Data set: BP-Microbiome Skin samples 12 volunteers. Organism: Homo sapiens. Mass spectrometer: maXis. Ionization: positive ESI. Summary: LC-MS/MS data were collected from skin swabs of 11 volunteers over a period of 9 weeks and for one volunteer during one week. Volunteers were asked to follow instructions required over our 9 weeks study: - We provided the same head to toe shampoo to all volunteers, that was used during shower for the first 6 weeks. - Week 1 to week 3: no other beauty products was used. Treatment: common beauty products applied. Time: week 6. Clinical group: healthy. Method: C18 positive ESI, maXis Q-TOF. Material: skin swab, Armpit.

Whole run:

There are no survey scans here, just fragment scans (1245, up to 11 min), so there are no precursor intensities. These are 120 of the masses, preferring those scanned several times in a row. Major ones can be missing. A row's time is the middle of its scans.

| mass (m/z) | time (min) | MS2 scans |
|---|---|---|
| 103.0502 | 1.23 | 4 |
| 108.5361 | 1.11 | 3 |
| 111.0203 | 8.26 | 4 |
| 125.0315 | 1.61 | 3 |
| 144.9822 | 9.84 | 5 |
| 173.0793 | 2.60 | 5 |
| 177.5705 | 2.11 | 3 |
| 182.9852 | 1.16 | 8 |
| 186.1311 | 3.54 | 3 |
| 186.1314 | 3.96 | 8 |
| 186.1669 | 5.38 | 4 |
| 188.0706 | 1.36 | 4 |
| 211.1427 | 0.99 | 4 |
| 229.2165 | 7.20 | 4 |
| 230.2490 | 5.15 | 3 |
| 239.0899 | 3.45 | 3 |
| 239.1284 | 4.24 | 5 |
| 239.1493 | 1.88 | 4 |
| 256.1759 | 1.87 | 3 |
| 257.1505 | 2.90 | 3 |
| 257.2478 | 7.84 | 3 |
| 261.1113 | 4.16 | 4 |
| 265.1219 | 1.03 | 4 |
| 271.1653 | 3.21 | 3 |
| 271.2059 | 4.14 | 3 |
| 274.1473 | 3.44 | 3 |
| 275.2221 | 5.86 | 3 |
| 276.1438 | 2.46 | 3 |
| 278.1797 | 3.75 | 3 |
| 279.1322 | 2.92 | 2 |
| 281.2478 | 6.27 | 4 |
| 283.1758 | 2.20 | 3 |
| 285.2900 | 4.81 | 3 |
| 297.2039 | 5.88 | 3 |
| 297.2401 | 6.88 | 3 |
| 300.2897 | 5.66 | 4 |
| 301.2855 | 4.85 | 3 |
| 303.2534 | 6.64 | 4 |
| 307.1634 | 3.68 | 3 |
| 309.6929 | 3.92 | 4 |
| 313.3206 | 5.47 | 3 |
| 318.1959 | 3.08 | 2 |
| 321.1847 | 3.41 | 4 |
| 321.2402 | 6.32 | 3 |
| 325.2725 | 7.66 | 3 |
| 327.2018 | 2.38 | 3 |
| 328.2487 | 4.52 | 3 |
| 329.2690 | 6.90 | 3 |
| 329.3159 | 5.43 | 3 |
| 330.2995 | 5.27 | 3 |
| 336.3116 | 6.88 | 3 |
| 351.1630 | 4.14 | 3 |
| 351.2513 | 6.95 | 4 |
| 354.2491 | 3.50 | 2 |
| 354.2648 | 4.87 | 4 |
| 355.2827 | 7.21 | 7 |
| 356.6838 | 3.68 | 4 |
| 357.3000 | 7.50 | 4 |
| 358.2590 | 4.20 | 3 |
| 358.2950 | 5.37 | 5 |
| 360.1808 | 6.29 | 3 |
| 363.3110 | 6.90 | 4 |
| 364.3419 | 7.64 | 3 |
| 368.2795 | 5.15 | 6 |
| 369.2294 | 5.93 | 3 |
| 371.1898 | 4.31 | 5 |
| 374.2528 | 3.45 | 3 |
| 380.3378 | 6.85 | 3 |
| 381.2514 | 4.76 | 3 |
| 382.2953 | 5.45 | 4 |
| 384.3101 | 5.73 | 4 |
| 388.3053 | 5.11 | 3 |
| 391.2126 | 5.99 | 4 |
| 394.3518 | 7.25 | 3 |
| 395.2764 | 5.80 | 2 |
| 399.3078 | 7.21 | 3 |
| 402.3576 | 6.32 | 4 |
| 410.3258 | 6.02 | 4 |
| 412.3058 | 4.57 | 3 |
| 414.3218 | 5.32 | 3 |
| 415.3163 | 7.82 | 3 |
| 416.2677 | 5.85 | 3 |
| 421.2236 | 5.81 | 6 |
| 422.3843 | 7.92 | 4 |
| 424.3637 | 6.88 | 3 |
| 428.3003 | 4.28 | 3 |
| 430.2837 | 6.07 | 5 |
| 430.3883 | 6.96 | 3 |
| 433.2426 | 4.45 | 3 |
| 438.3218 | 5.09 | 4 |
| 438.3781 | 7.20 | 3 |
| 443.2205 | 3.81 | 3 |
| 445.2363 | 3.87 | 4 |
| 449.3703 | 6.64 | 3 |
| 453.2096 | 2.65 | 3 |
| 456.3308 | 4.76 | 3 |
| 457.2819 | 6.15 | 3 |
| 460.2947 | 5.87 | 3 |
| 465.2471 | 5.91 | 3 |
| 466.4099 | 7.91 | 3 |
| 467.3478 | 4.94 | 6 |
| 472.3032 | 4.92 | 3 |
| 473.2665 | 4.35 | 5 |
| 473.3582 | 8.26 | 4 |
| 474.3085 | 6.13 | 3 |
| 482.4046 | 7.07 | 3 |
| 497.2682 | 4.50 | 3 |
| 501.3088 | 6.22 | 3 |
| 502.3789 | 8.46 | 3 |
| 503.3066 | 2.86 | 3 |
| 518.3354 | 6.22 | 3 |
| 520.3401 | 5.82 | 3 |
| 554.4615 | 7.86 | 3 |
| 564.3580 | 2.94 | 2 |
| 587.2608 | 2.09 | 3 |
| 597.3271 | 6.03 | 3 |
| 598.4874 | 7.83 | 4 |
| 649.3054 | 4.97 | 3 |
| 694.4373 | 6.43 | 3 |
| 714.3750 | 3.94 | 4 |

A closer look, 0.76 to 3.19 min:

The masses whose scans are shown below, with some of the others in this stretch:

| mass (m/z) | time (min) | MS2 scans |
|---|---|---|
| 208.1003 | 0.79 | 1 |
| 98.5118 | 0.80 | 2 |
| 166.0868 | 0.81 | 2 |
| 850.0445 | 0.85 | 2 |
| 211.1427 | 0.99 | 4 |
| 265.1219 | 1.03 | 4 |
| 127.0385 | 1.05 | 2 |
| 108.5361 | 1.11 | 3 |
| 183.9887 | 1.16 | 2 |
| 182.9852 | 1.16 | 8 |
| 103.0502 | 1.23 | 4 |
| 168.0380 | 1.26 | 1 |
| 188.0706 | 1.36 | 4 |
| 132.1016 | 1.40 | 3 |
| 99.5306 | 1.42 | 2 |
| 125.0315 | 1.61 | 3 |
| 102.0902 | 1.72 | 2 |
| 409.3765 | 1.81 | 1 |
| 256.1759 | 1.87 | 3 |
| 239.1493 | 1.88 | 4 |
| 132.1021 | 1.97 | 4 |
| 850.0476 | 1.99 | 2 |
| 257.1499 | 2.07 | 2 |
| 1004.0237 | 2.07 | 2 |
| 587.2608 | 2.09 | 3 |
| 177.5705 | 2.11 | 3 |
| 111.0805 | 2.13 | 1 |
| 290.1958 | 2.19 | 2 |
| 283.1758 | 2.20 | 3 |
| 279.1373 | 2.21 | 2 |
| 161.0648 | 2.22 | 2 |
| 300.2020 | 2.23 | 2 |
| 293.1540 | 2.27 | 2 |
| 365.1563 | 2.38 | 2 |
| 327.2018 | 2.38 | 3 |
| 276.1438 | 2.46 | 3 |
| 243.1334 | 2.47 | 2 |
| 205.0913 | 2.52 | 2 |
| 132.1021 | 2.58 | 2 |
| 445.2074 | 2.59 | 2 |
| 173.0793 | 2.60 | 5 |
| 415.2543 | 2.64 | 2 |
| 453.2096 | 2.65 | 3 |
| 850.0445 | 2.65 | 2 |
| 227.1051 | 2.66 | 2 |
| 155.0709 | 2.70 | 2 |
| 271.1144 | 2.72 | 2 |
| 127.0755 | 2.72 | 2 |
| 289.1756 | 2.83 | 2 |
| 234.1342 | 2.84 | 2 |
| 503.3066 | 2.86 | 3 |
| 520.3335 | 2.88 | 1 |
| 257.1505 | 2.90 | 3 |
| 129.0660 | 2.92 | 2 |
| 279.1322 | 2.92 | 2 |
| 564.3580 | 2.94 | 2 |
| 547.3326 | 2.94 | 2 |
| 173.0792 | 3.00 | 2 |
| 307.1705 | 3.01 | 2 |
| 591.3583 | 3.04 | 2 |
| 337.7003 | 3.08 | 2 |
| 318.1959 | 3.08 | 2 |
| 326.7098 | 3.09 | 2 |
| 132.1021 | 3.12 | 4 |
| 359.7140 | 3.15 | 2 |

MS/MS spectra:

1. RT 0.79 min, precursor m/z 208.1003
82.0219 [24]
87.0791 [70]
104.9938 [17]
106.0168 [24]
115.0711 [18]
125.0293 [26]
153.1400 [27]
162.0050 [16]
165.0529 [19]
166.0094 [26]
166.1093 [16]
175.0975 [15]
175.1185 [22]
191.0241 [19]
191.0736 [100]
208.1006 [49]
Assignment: Mass differences fit NH3 to 191.0736. Formula candidates: C8H18NO3S+, score 0.47. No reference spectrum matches.

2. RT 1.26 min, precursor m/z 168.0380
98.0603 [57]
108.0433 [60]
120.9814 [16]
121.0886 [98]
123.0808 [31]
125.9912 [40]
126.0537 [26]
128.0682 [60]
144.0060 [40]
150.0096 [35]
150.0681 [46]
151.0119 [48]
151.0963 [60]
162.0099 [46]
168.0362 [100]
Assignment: Mass differences fit NH3 to 151.0119, C3H6 to 125.9912. No confident formula. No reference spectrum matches.

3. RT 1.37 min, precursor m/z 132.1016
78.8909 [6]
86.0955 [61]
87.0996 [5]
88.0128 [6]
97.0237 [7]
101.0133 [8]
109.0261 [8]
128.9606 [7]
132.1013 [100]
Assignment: C6H14NO2+; most likely C6H13NO2 as [M+H]+. No structure assigned. Estimated probability 0.97. Likely class: Carboxylic acids and derivatives.
Peak formulas, by exact mass:
  132.1013: C6H14NO2+ precursor
  86.0955: C5H12N+
Candidates for C6H13NO2 [M+H]+, with the chance of each:
  Leucine, CC(C)CC(N)C(=O)O: 26%
  other: 74%

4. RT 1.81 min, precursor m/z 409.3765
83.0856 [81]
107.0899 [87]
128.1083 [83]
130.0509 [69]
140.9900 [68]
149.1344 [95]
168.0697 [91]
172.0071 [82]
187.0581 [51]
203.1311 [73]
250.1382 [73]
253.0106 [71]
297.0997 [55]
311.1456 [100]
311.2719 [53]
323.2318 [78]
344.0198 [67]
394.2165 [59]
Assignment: Small ions: 128.1083 C7H14NO+, 83.0856 C6H11+. No confident formula. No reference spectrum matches.

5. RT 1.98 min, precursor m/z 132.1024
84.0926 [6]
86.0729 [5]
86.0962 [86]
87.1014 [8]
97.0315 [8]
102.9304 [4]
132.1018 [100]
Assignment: C6H14NO2+; most likely C6H13NO2 as [M+H]+. No structure assigned. Estimated probability 0.98.
Peak formulas, by exact mass:
  132.1018: C6H14NO2+ precursor
  86.0962: C5H12N+
Candidates for C6H13NO2 [M+H]+, with the chance of each:
  Leucine, CC(C)CC(N)C(=O)O: 26%
  Isoleucine, CCC(C)C(N)C(=O)O: 4%
  other: 70%

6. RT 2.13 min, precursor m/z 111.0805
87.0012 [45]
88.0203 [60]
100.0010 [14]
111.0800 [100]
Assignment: Ion formula probably C7H11O+.

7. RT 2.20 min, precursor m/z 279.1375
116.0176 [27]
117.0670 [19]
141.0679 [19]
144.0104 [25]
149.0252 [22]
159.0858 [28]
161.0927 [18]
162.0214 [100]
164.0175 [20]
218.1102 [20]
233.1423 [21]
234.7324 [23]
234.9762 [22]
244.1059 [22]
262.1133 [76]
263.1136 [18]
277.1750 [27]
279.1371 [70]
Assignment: Ion formula probably C11H23N2O4S+.

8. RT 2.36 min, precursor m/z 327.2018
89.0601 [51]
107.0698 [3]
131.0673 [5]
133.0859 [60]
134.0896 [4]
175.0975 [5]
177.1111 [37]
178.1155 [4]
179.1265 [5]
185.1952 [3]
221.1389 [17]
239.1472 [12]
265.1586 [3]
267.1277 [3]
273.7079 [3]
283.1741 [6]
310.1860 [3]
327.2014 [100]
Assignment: heptaethylene glycol, OCCOCCOCCOCCOCCOCCOCCO; C14H30O8, [M+H]+. No standard was run. Estimated probability 0.92.
Peak formulas, by exact mass:
  327.2014: C14H31O8+ precursor
  283.1741: C12H27O7+
  239.1472: C10H23O6+
  221.1389: C10H21O5+
  179.1265: C8H19O4+
  177.1111: C8H17O4+
  175.0975: C8H15O4+
  133.0859: C6H13O3+
  107.0698: C4H11O3+
  89.0601: C4H9O2+
Candidates for C14H30O8 [M+H]+, with the chance of each:
  heptaethylene glycol, OCCOCCOCCOCCOCCOCCOCCO: 92%
  other: 8%

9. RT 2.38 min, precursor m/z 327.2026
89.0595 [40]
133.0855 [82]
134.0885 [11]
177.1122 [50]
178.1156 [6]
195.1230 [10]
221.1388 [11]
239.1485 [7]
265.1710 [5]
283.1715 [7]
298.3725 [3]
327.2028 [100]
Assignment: heptaethylene glycol, OCCOCCOCCOCCOCCOCCOCCO; C14H30O8, [M+H]+. No standard was run. Estimated probability 0.93. Likely class: Organooxygen compounds.
Peak formulas, by exact mass:
  327.2028: C14H31O8+ precursor
  239.1485: C10H23O6+
  221.1388: C10H21O5+
  195.1230: C8H19O5+
  177.1122: C8H17O4+
  133.0855: C6H13O3+
  89.0595: C4H9O2+
Candidates for C14H30O8 [M+H]+, with the chance of each:
  heptaethylene glycol, OCCOCCOCCOCCOCCOCCOCCO: 93%
  other: 7%

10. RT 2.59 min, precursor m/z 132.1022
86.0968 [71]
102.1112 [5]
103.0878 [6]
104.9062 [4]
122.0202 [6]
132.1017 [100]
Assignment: C6H14NO2+; most likely C6H13NO2 as [M+H]+. No structure assigned. Estimated probability 0.98. Likely class: Carboxylic acids and derivatives.
Peak formulas, by exact mass:
  132.1017: C6H14NO2+ precursor
  86.0968: C5H12N+
Candidates for C6H13NO2 [M+H]+, with the chance of each:
  Isoleucine, CCC(C)C(N)C(=O)O: 15%
  Leucine, CC(C)CC(N)C(=O)O: 5%
  other: 80%

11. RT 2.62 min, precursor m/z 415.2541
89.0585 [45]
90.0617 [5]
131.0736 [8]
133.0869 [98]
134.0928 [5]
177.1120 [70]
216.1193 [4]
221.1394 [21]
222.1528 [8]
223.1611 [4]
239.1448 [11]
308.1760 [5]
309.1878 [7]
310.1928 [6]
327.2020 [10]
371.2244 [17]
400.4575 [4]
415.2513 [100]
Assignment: C18H38O10, [M+H]+: Nonaethylene glycol or an isomer (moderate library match). OCCOCCOCCOCCOCCOCCOCCOCCOCCO. (Organic oxygen compounds / Organooxygen compounds).
Peak formulas, by exact mass:
  415.2513: C18H39O10+ precursor
  371.2244: C16H35O9+
  327.2020: C14H31O8+
  309.1878: C14H29O7+
  221.1394: C10H21O5+
  177.1120: C8H17O4+
  133.0869: C6H13O3+
  89.0585: C4H9O2+

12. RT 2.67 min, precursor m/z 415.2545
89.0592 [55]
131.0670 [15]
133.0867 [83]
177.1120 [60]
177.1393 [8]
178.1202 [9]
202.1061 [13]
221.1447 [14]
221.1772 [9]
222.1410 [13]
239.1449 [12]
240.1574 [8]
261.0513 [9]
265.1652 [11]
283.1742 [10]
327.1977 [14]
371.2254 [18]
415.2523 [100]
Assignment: Tentative: Nonaethylene glycol (C18H38O10, [M+H]+), OCCOCCOCCOCCOCCOCCOCCOCCOCCO, or a close isomer. (Organic oxygen compounds / Organooxygen compounds).
Peak formulas, by exact mass:
  415.2523: C18H39O10+ precursor
  371.2254: C16H35O9+
  283.1742: C12H27O7+
  265.1652: C12H25O6+
  177.1120: C8H17O4+
  133.0867: C6H13O3+
  89.0592: C4H9O2+

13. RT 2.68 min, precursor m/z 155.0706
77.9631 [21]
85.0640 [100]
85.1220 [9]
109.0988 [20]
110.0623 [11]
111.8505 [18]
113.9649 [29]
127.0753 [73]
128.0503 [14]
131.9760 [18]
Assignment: The ion is C8H11O3+. Estimated probability 0.99.
Peak formulas, by exact mass:
  127.0753: C7H11O2+
  85.0640: C5H9O+

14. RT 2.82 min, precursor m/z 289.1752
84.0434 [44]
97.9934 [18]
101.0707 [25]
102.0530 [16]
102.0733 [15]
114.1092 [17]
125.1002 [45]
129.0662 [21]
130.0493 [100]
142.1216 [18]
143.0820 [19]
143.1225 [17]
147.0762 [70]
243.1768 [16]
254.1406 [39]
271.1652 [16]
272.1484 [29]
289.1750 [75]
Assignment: C13H25N2O5+; most likely C13H24N2O5 as [M+H]+. No structure assigned. Estimated probability 0.94. Likely class: Carboxylic acids and derivatives.
Peak formulas, by exact mass:
  289.1750: C13H25N2O5+ precursor
  272.1484: C13H22NO5+
  271.1652: C13H23N2O4+
  254.1406: C13H20NO4+
  147.0762: C5H11N2O3+
  143.0820: C6H11N2O2+
  142.1216: C8H16NO+
  130.0493: C5H8NO3+
  129.0662: C5H9N2O2+
  101.0707: C4H9N2O+
  84.0434: C4H6NO+
Candidates for C13H24N2O5 [M+H]+, with the chance of each:
  5-amino-2-(3-hydroxyoctanoylamino)-5-oxopentanoic acid, CCCCCC(O)CC(=O)NC(CCC(N)=O)C(=O)O (in silico): 18%
  CCCCC(C)(O)CC(=O)NC(CCC(N)=O)C(=O)O: 6%
  other: 76%

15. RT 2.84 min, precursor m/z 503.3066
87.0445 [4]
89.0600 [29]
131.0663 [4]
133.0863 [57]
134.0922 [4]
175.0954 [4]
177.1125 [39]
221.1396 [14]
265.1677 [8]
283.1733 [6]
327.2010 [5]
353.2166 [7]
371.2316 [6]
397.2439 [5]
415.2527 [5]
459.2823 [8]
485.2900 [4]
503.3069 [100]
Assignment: Level 3: C22H46O12 | [M+H]+ | undecaethylene glycol or isomer | OCCOCCOCCOCCOCCOCCOCCOCCOCCOCCOCCO. Belongs to Organic oxygen compounds > Organooxygen compounds.
Peak formulas, by exact mass:
  503.3069: C22H47O12+ precursor
  459.2823: C20H43O11+
  327.2010: C14H31O8+
  283.1733: C12H27O7+
  221.1396: C10H21O5+
  177.1125: C8H17O4+
  175.0954: C8H15O4+
  133.0863: C6H13O3+
  89.0600: C4H9O2+
  87.0445: C4H7O2+

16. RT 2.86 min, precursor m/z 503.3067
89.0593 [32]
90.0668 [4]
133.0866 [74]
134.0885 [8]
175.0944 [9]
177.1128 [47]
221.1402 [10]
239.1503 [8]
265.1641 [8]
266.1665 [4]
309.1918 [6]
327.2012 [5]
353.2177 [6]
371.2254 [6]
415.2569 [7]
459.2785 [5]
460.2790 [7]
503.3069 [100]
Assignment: C22H46O12, [M+H]+: undecaethylene glycol or an isomer (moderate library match). OCCOCCOCCOCCOCCOCCOCCOCCOCCOCCOCCO. Class: Organic oxygen compounds > Organooxygen compounds.
Peak formulas, by exact mass:
  503.3069: C22H47O12+ precursor
  327.2012: C14H31O8+
  265.1641: C12H25O6+
  239.1503: C10H23O6+
  177.1128: C8H17O4+
  133.0866: C6H13O3+
  89.0593: C4H9O2+

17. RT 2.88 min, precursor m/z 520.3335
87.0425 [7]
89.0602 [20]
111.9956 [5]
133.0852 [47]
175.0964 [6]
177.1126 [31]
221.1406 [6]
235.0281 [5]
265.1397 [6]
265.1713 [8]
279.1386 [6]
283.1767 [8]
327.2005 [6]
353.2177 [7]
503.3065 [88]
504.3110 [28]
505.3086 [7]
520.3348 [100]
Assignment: Comes out with scan 15, and together they fit one molecule, C22H46O12, as [M+H]+ there and [M+NH4]+ here. [M+NH4]+ of C22H46O12, probably undecaethylene glycol, OCCOCCOCCOCCOCCOCCOCCOCCOCCOCCOCCO. Estimated probability 0.82. Likely class: Organooxygen compounds.
Peak formulas, by exact mass:
  520.3348: C22H50NO12+ precursor
  503.3065: C22H47O12+
  327.2005: C14H31O8+
  283.1767: C12H27O7+
  279.1386: C19H19O2+
  177.1126: C8H17O4+
  175.0964: C8H15O4+
  133.0852: C6H13O3+
  89.0602: C4H9O2+
  87.0425: C4H7O2+
Candidates for C22H46O12 [M+NH4]+, with the chance of each:
  undecaethylene glycol, OCCOCCOCCOCCOCCOCCOCCOCCOCCOCCOCCO: 82%
  other: 18%

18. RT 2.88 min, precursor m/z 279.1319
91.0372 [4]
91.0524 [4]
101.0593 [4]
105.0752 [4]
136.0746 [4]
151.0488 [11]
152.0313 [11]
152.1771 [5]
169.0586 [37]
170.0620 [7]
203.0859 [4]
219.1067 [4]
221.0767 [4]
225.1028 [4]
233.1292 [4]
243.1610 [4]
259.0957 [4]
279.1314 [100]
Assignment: C12H20N2NaO4+; most likely C12H20N2O4 as [M+Na]+. No structure assigned. Estimated probability 0.92. Likely class: Carboxylic acids and derivatives. This ion alone may not settle the call.
Peak formulas, by exact mass:
  279.1314: C12H20N2NaO4+ precursor
  221.0767: C10H14NaO4+
  169.0586: C5H10N2NaO3+
  152.0313: C5H7NNaO3+
  101.0593: C5H9O2+

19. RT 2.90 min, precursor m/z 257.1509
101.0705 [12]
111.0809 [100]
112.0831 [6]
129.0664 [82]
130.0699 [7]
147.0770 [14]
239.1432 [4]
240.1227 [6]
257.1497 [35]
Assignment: Elutes with scan 18, and the two masses fit one molecule, C12H20N2O4, as [M+Na]+ there and [M+H]+ here. So this ion is probably C12H21N2O4+.
Peak formulas, by exact mass:
  257.1497: C12H21N2O4+ precursor
  240.1227: C12H18NO4+
  147.0770: C5H11N2O3+
  129.0664: C5H9N2O2+
  111.0809: C7H11O+
  101.0705: C4H9N2O+

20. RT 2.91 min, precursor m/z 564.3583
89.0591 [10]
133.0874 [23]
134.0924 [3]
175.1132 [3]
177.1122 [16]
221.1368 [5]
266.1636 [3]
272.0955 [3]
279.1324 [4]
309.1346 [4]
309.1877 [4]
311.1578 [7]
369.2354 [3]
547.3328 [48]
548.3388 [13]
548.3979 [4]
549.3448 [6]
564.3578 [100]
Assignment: The ion is C24H54NO13+. Estimated probability 1.00.
Peak formulas, by exact mass:
  564.3578: C24H54NO13+ precursor
  547.3328: C24H51O13+
  309.1877: C14H29O7+
  309.1346: C16H21O6+
  272.0955: C8H18NO9+
  221.1368: C10H21O5+
  177.1122: C8H17O4+
  89.0591: C4H9O2+

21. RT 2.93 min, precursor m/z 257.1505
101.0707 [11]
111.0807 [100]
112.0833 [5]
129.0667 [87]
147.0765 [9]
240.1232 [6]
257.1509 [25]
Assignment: Elutes with scan 18, and the two masses fit one molecule, C12H20N2O4, as [M+Na]+ there and [M+H]+ here. The ion is then C12H21N2O4+.
Peak formulas, by exact mass:
  257.1509: C12H21N2O4+ precursor
  240.1232: C12H18NO4+
  147.0765: C5H11N2O3+
  129.0667: C5H9N2O2+
  111.0807: C7H11O+
  101.0707: C4H9N2O+

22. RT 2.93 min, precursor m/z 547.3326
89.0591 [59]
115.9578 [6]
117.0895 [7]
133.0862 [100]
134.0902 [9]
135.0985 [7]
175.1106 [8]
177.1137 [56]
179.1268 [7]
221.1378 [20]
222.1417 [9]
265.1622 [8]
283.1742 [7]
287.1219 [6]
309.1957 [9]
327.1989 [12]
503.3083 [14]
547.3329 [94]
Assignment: [M+H]+ of C24H50O13; best candidate, uncertain: dodecaethylene glycol, OCCOCCOCCOCCOCCOCCOCCOCCOCCOCCOCCOCCO. Estimated probability 0.68.
Peak formulas, by exact mass:
  547.3329: C24H51O13+ precursor
  503.3083: C22H47O12+
  327.1989: C14H31O8+
  283.1742: C12H27O7+
  265.1622: C12H25O6+
  221.1378: C10H21O5+
  179.1268: C8H19O4+
  175.1106: C12H15O+
  133.0862: C6H13O3+
  117.0895: C6H13O2+
  89.0591: C4H9O2+
Candidates for C24H50O13 [M+H]+, with the chance of each:
  dodecaethylene glycol, OCCOCCOCCOCCOCCOCCOCCOCCOCCOCCOCCOCCO: 68%
  other: 32%

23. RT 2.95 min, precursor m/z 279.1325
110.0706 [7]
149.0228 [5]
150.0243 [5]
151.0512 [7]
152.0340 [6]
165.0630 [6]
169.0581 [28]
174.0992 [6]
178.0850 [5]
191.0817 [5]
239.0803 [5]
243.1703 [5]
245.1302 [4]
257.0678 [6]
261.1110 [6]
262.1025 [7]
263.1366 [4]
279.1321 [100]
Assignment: C12H20N2NaO4+; most likely C12H20N2O4 as [M+Na]+. No structure assigned. Estimated probability 0.91. Likely class: Carboxylic acids and derivatives. This ion alone may not settle the call.
Peak formulas, by exact mass:
  279.1321: C12H20N2NaO4+ precursor
  262.1025: C12H17NNaO4+
  191.0817: C10H11N2O2+
  169.0581: C5H10N2NaO3+
  165.0630: C6H10N2NaO2+
  152.0340: C7H6NO3+
  149.0228: C8H5O3+

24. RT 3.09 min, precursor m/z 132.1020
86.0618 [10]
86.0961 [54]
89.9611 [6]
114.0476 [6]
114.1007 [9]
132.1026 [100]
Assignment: C6H14NO2+; most likely C6H13NO2 as [M+H]+. No structure assigned. Estimated probability 0.97. Likely class: Carboxylic acids and derivatives.
Peak formulas, by exact mass:
  132.1026: C6H14NO2+ precursor
  86.0961: C5H12N+

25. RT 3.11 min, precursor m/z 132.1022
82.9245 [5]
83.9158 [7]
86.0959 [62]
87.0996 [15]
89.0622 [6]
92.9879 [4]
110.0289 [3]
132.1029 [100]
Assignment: C6H14NO2+; most likely C6H13NO2 as [M+H]+. No structure assigned. Estimated probability 0.99. Likely class: Carboxylic acids and derivatives.
Peak formulas, by exact mass:
  132.1029: C6H14NO2+ precursor
  86.0959: C5H12N+
Candidates for C6H13NO2 [M+H]+, with the chance of each:
  Leucine, CC(C)CC(N)C(=O)O: 26%
  Isoleucine, CCC(C)C(N)C(=O)O: 4%
  other: 70%

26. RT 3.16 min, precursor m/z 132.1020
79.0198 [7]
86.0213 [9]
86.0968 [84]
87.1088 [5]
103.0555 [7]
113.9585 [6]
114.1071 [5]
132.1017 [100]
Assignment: C6H14NO2+; most likely C6H13NO2 as [M+H]+. No structure assigned. Estimated probability 0.98. Likely class: Carboxylic acids and derivatives.
Peak formulas, by exact mass:
  132.1017: C6H14NO2+ precursor
  86.0968: C5H12N+
Candidates for C6H13NO2 [M+H]+, with the chance of each:
  Isoleucine, CCC(C)C(N)C(=O)O: 14%
  Leucine, CC(C)CC(N)C(=O)O: 5%
  other: 81%

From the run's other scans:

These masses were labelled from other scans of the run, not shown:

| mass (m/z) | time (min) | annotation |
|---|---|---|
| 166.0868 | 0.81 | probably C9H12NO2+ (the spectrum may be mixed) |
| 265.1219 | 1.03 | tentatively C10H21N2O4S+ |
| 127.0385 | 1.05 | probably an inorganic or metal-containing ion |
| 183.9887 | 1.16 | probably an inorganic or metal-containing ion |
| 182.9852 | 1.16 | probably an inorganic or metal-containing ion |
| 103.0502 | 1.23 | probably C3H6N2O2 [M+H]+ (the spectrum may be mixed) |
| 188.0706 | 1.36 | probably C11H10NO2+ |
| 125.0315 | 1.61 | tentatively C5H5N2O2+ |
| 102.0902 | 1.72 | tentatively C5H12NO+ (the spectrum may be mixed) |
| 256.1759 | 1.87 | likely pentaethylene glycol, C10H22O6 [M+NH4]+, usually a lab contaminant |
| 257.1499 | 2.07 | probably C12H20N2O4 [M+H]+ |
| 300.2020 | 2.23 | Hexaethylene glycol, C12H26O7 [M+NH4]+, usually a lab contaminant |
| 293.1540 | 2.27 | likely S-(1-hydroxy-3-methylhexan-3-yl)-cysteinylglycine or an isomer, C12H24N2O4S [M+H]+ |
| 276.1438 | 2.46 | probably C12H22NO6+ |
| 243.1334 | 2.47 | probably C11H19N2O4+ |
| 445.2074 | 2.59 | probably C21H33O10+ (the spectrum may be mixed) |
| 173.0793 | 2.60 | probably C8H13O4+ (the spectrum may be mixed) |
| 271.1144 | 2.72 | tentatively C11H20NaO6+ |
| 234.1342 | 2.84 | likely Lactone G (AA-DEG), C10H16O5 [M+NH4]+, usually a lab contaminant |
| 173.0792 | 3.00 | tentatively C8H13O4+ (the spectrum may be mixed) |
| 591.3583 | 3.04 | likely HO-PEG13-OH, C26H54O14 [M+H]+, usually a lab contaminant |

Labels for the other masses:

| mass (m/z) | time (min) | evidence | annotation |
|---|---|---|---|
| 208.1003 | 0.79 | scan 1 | no label |
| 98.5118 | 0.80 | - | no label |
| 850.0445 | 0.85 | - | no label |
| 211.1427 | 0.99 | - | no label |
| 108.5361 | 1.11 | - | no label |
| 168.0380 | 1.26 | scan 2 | no label |
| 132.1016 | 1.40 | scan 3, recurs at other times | probably C6H13NO2 [M+H]+ (perhaps background, or a peak's tail) |
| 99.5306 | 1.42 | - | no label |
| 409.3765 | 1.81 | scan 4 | no label |
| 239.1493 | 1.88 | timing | probably [M+H]+ of the molecule that gives 256.1759 (likely pentaethylene glycol), usually a lab contaminant |
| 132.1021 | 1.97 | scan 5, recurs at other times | probably C6H13NO2 [M+H]+ (perhaps background, or a peak's tail) |
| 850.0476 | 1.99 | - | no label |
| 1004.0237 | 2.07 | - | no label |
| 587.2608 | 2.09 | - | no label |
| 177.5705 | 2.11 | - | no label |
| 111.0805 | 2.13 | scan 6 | tentatively C7H11O+ |
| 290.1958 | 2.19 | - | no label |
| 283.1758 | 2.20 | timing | probably [M+H]+ of the molecule that gives 300.2020 (Hexaethylene glycol), usually a lab contaminant |
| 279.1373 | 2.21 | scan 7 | tentatively C11H23N2O4S+ |
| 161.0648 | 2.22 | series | likely a PEG-type polymer or detergent, in a series 44.026 Da apart in neutral mass |
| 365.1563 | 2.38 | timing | probably [M+K]+ of the molecule that gives 327.2018 (heptaethylene glycol), usually a lab contaminant |
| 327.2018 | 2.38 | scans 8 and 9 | heptaethylene glycol, C14H30O8 [M+H]+, usually a lab contaminant |
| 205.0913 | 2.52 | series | likely a PEG-type polymer or detergent, in a series 44.026 Da apart in neutral mass |
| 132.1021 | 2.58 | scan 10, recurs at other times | probably C6H13NO2 [M+H]+ (perhaps background, or a peak's tail) |
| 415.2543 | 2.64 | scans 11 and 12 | tentatively Nonaethylene glycol or an isomer, C18H38O10 [M+H]+, usually a lab contaminant |
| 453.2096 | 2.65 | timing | probably [M+K]+ of the molecule that gives 415.2543 (tentatively Nonaethylene glycol or an isomer), usually a lab contaminant |
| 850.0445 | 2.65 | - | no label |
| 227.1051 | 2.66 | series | likely a PEG-type polymer or detergent, in a series 44.026 Da apart in neutral mass |
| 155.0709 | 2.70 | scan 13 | C8H11O3+ |
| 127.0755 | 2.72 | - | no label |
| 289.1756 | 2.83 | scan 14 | probably C13H24N2O5 [M+H]+ |
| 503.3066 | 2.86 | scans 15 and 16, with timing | probably [M+H]+ of the molecule that gives 520.3335 (likely undecaethylene glycol), usually a lab contaminant |
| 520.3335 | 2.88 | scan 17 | likely undecaethylene glycol, C22H46O12 [M+NH4]+, usually a lab contaminant |
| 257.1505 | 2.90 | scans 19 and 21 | probably C12H20N2O4 [M+H]+ |
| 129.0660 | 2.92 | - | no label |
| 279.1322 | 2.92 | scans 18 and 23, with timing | probably [M+Na]+ of the molecule that gives 257.1505 (C12H20N2O4) |
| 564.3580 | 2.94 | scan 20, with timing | probably [M+NH4]+ of the molecule that gives 547.3326 (tentatively dodecaethylene glycol), usually a lab contaminant |
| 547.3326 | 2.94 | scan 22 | tentatively dodecaethylene glycol, C24H50O13 [M+H]+, usually a lab contaminant |
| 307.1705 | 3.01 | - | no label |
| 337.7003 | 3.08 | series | likely a PEG-type polymer or detergent, in a series 44.026 Da apart in neutral mass |
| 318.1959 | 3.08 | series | likely a PEG-type polymer or detergent, in a series 44.026 Da apart in neutral mass |
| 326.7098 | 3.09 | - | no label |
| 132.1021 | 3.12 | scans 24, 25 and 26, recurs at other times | probably C6H13NO2 [M+H]+ (perhaps background, or a peak's tail) |
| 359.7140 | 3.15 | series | likely a PEG-type polymer or detergent, in a series 44.026 Da apart in neutral mass |

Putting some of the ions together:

- At 1.87 min, 2 masses probably come from one molecule, likely pentaethylene glycol (C10H22O6), usually a lab contaminant: 256.1759 [M+NH4]+ and 239.1493 [M+H]+.
- At 2.23 min, 2 masses probably come from one molecule, Hexaethylene glycol (C12H26O7), usually a lab contaminant: 300.2020 [M+NH4]+ and 283.1758 [M+H]+.
- At 2.38 min, 2 masses probably come from one molecule, heptaethylene glycol (C14H30O8), usually a lab contaminant: 327.2018 [M+H]+ and 365.1563 [M+K]+.
- At 2.64 min, 2 masses probably come from one molecule, tentatively Nonaethylene glycol or an isomer (C18H38O10), usually a lab contaminant: 415.2543 [M+H]+ and 453.2096 [M+K]+.
- At 2.88 min, 2 masses probably come from one molecule, likely undecaethylene glycol (C22H46O12), usually a lab contaminant: 520.3335 [M+NH4]+ and 503.3066 [M+H]+.
- At 2.90 min, 2 masses probably come from one molecule, C12H20N2O4: 257.1505 [M+H]+ and 279.1322 [M+Na]+.
- At 2.94 min, 2 masses probably come from one molecule, tentatively dodecaethylene glycol (C24H50O13), usually a lab contaminant: 547.3326 [M+H]+ and 564.3580 [M+NH4]+.